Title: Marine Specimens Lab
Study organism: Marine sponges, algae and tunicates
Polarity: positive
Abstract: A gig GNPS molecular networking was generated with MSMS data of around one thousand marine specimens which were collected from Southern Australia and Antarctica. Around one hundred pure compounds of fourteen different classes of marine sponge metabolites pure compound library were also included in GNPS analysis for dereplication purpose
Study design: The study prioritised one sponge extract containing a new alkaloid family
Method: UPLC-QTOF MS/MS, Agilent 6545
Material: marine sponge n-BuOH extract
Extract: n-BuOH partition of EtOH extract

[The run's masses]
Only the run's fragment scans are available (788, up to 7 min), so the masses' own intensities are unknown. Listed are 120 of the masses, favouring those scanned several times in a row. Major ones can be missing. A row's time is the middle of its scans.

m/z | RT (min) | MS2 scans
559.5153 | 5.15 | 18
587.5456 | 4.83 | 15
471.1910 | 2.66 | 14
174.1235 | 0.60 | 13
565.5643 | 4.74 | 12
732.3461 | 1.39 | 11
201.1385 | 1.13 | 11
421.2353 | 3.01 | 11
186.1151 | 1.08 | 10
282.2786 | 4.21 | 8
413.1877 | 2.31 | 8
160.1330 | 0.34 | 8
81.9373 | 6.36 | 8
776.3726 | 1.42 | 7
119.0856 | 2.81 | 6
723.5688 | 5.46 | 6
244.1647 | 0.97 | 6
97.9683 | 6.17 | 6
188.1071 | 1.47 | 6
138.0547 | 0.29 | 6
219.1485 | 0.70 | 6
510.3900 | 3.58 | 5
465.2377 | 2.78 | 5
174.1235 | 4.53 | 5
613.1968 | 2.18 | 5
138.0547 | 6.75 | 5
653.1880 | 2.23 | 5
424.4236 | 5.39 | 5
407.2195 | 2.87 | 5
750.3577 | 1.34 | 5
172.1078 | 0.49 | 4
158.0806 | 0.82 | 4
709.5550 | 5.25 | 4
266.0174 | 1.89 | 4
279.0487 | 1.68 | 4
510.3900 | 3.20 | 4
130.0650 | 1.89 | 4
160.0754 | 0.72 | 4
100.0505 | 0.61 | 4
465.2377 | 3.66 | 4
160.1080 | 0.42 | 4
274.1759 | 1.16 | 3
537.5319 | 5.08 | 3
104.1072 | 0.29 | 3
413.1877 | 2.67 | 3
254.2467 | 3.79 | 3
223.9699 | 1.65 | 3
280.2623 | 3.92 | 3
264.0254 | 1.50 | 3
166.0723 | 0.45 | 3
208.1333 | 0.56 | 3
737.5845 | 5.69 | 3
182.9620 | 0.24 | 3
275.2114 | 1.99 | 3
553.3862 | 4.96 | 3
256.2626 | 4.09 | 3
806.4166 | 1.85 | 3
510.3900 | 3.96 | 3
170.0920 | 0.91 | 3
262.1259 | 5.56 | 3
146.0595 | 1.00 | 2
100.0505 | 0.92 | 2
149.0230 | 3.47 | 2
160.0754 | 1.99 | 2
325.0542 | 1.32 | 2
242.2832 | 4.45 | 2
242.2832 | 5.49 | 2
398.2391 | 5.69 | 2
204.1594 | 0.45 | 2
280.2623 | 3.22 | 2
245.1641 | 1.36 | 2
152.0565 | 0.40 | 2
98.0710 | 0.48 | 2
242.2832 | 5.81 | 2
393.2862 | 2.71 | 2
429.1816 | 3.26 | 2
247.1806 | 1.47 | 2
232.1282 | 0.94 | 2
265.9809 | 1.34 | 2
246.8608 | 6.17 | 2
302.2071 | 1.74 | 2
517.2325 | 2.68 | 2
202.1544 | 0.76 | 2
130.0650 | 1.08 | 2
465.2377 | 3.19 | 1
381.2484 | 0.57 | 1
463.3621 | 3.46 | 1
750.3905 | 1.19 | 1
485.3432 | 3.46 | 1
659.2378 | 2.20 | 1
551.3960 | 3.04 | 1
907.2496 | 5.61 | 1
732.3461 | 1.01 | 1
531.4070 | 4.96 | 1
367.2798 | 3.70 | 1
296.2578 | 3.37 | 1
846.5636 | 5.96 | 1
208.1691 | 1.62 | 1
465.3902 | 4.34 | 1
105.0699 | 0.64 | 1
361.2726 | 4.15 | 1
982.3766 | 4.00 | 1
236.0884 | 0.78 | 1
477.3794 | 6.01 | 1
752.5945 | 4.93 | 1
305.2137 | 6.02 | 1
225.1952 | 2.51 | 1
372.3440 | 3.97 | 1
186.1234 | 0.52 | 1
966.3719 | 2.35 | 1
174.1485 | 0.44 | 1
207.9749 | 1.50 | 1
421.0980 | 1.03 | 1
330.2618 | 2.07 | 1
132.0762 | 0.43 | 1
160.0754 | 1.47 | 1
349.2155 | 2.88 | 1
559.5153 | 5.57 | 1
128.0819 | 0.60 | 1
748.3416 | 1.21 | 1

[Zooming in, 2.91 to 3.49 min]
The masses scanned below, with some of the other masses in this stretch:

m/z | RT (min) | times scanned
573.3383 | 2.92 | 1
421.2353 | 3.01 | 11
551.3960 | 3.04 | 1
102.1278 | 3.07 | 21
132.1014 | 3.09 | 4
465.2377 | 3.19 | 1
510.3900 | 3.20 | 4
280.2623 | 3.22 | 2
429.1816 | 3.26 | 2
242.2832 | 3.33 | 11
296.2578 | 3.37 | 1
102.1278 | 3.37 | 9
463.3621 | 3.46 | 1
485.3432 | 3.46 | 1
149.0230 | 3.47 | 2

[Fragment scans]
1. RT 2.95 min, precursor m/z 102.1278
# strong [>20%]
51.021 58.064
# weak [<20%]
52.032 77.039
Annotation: Ion C6H16N+, likely [M+H]+ of C6H15N; structure open. Confidence 0.97.
Ranked candidates for C6H15N [M+H]+: Triethylamine, CCN(CC)CC 0.38; Dipropylamine, CCCNCCC 0.10; 1,3-Dimethylbutylamine, CC(C)CC(C)N 0.09; not listed 0.43
Peak assignments: 58.064 = C3H8N+

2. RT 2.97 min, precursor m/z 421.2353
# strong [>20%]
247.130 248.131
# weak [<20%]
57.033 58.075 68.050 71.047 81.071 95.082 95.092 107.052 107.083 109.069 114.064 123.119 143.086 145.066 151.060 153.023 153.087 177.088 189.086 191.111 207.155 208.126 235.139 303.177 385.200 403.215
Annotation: Low-mass fragments fit 81.071 C6H9+, 68.050 C4H6N+, 57.033 C3H5O+. Formula: undetermined. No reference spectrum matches.

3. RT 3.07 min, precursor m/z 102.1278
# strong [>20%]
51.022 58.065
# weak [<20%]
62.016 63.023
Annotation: Ion C6H16N+, likely [M+H]+ of C6H15N; structure open. Confidence 0.97. Class: Organonitrogen compounds.
Ranked candidates for C6H15N [M+H]+: Triethylamine, CCN(CC)CC 0.38; 1,3-Dimethylbutylamine, CC(C)CC(C)N 0.10; Dipropylamine, CCCNCCC 0.10; not listed 0.42
Peak assignments: 58.065 = C3H8N+

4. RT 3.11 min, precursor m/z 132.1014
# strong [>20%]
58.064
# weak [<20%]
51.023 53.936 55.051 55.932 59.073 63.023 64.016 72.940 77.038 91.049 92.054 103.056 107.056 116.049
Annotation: The ion is C6H14NO2+. Confidence 1.00. Class: Carboxylic acids and derivatives.
Peak assignments: 51.023 = C4H3+; 58.064 = C3H8N+

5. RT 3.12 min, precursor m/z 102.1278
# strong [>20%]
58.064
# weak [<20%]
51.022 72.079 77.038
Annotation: Ion C6H16N+, likely [M+H]+ of C6H15N; structure open. Confidence 0.92. Class: Organonitrogen compounds.
Ranked candidates: Triethylamine, CCN(CC)CC as [M+H]+ 0.40; trimethyl(propyl)azanium, CCC[N+](C)(C)C as [M]+ 0.22; N,N-dimethylbutylamine, CCCCN(C)C as [M+H]+ 0.05; diethyl(dimethyl)azanium, CC[N+](C)(C)CC as [M]+ 0.04; not listed 0.29
Peak assignments: 58.064 = C3H8N+

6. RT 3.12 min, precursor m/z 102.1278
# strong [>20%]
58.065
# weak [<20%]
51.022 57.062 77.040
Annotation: Ion C6H16N+, likely [M+H]+ of C6H15N; structure open. Confidence 0.97.
Ranked candidates for C6H15N [M+H]+: Triethylamine, CCN(CC)CC 0.38; 1,3-Dimethylbutylamine, CC(C)CC(C)N 0.09; Dipropylamine, CCCNCCC 0.08; not listed 0.45
Peak assignments: 58.065 = C3H8N+

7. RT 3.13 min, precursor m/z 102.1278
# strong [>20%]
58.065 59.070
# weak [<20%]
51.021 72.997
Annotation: Ion C6H16N+, likely [M+H]+ of C6H15N; structure open. Confidence 0.97. Class: Organonitrogen compounds.
Ranked candidates for C6H15N [M+H]+: Triethylamine, CCN(CC)CC 0.38; Dipropylamine, CCCNCCC 0.09; N,N-dimethylbutylamine, CCCCN(C)C 0.08; not listed 0.45
Peak assignments: 58.065 = C3H8N+

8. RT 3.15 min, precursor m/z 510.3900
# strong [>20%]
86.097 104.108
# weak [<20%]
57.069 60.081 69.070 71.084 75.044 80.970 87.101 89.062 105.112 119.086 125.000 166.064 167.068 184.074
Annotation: C26H56NO6P, seen as [M+H]+: LPC O-18:0.
Peak assignments: 57.069 = C4H9+; 60.081 = C3H10N+; 75.044 = C3H7O2+; 86.097 = C5H12N+; 104.108 = C5H14NO+; 125.000 = C2H6O4P+

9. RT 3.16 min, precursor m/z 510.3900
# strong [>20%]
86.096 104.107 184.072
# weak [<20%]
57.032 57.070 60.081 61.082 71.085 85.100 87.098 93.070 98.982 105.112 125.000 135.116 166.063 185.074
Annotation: LPC O-18:0, C26H56NO6P, [M+H]+ (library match). Branching and the place of the chain on the backbone are not determined.
Peak assignments: 57.070 = C4H9+; 60.081 = C3H10N+; 71.085 = C5H11+; 85.100 = C6H13+; 86.096 = C5H12N+; 104.107 = C5H14NO+; 125.000 = C2H6O4P+; 184.072 = C5H15NO4P+

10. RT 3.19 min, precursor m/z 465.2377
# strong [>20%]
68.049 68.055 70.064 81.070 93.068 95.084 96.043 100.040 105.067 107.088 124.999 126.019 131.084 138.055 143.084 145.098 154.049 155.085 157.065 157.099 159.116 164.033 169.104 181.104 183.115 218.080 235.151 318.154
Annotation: Low-mass fragments fit 126.019 C5H4NO3+, 100.040 C4H6NO2+, 81.070 C6H9+, 70.064 C4H8N+. Formula: undetermined. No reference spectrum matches.

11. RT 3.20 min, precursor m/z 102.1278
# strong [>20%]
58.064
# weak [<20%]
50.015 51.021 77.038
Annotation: Ion C6H16N+, likely [M+H]+ of C6H15N; structure open. Confidence 0.95.
Ranked candidates for C6H15N [M+H]+: Triethylamine, CCN(CC)CC 0.38; 1,3-Dimethylbutylamine, CC(C)CC(C)N 0.08; Dipropylamine, CCCNCCC 0.07; not listed 0.47
Peak assignments: 58.064 = C3H8N+

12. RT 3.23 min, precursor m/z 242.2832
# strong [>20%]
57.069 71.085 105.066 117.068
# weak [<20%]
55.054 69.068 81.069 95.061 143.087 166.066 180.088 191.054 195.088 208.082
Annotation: The ion is C16H36N+. Confidence 1.00.
Peak assignments: 55.054 = C4H7+; 57.069 = C4H9+; 71.085 = C5H11+

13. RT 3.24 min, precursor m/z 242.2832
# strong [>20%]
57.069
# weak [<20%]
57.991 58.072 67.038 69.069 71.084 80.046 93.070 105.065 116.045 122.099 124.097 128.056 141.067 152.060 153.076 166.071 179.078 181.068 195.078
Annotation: The ion is C16H36N+. Confidence 1.00.
Peak assignments: 57.069 = C4H9+; 69.069 = C5H9+

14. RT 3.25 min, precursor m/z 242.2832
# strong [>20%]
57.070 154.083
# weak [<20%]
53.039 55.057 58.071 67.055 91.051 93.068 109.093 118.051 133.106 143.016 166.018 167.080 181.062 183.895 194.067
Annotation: The ion is C16H36N+. Confidence 0.96.
Peak assignments: 57.070 = C4H9+

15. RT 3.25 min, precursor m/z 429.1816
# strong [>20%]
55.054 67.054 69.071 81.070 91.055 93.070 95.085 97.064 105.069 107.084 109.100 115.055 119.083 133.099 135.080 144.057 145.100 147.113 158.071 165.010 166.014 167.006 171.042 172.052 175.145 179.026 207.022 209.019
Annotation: Low-mass fragments fit 115.055 C9H7+, 91.055 C7H7+, 81.070 C6H9+, 69.071 C5H9+, 55.054 C4H7+. Formula: undetermined. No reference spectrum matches.

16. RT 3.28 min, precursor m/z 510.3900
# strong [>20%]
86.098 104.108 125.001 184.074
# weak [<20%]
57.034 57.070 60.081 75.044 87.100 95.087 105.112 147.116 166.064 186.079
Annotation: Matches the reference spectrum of LPC O-18:0: C26H56NO6P, ion [M+H]+.
Peak assignments: 57.070 = C4H9+; 60.081 = C3H10N+; 75.044 = C3H7O2+; 104.108 = C5H14NO+; 125.001 = C2H6O4P+; 184.074 = C5H15NO4P+

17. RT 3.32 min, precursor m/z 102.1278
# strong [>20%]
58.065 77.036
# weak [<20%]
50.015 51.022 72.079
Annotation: Ion C6H16N+, likely [M+H]+ of C6H15N; structure open. Confidence 0.92.
Ranked candidates: Triethylamine, CCN(CC)CC as [M+H]+ 0.40; trimethyl(propyl)azanium, CCC[N+](C)(C)C as [M]+ 0.22; N,N-dimethylbutylamine, CCCCN(C)C as [M+H]+ 0.05; diethyl(dimethyl)azanium, CC[N+](C)(C)CC as [M]+ 0.04; not listed 0.29
Peak assignments: 58.065 = C3H8N+

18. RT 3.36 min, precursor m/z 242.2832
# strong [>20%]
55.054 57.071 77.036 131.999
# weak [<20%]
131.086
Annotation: The ion is C16H36N+. Confidence 1.00.
Peak assignments: 55.054 = C4H7+; 57.071 = C4H9+

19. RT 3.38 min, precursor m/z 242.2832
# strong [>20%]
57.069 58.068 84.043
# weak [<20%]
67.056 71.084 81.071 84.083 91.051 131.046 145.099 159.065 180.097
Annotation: The ion is C16H36N+. Confidence 0.97.
Peak assignments: 57.069 = C4H9+

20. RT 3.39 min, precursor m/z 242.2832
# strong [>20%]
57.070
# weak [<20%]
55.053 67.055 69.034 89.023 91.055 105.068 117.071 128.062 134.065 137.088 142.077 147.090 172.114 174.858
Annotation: The ion is C16H36N+. Confidence 0.98.
Peak assignments: 55.053 = C4H7+; 57.070 = C4H9+

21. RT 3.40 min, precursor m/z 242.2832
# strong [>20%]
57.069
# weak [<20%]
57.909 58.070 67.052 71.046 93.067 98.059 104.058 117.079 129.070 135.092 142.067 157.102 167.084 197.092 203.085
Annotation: The ion is C16H36N+. Confidence 0.96.
Peak assignments: 57.069 = C4H9+

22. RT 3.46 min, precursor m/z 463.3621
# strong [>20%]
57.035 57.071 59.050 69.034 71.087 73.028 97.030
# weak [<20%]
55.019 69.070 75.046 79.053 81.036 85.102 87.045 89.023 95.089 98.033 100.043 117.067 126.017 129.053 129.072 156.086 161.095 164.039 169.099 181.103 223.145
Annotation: Ion C25H51O7+, likely [M+H]+ of C25H50O7; structure open. Confidence 0.88.
Ranked candidates for C25H50O7 [M+H]+: sacrotride A, CCCCCCC(C)CCCCCCCCCOCC(O)COC1C(O)C(O)C(O)C1O 0.20; CC(C)CCCCCCCCCCCCCCOCC(O)COC1C(O)C(O)C(O)C1O 0.09; CCCCCCCCCCCCCCCCCOCC(O)COC1C(O)C(O)C(O)C1O (in silico) 0.03; not listed 0.68
Peak assignments: 55.019 = C3H3O+; 57.035 = C3H5O+; 57.071 = C4H9+; 59.050 = C3H7O+; 69.034 = C4H5O+; 69.070 = C5H9+; 71.087 = C5H11+; 73.028 = C3H5O2+; 79.053 = C6H7+; 85.102 = C6H13+; 87.045 = C4H7O2+; 89.023 = C3H5O3+; 97.030 = C5H5O2+; 161.095 = C11H13O+; 169.099 = C13H13+

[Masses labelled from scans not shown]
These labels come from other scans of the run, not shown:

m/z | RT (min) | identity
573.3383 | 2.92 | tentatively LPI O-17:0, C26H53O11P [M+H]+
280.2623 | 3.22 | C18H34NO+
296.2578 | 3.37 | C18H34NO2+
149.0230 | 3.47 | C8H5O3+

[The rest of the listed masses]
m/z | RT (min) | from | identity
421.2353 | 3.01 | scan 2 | no label
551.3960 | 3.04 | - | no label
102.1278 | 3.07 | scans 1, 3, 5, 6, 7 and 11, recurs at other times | probably C6H15N [M+H]+ (perhaps background, or a peak's tail)
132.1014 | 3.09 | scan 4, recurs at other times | C6H14NO2+ (perhaps background, or a peak's tail)
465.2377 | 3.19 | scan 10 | no label
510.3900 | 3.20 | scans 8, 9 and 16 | putatively LPC O-18:0, C26H56NO6P [M+H]+
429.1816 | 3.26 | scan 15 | no label
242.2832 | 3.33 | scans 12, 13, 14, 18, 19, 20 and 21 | C16H36N+
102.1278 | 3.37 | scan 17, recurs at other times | probably C6H15N [M+H]+ (perhaps background, or a peak's tail)
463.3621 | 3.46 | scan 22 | probably C25H50O7 [M+H]+
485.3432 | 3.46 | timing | probably [M+Na]+ of the molecule that gives 463.3621 (C25H50O7)

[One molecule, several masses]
- At 3.46 min, 2 masses probably come from one molecule, C25H50O7: 463.3621 [M+H]+ and 485.3432 [M+Na]+.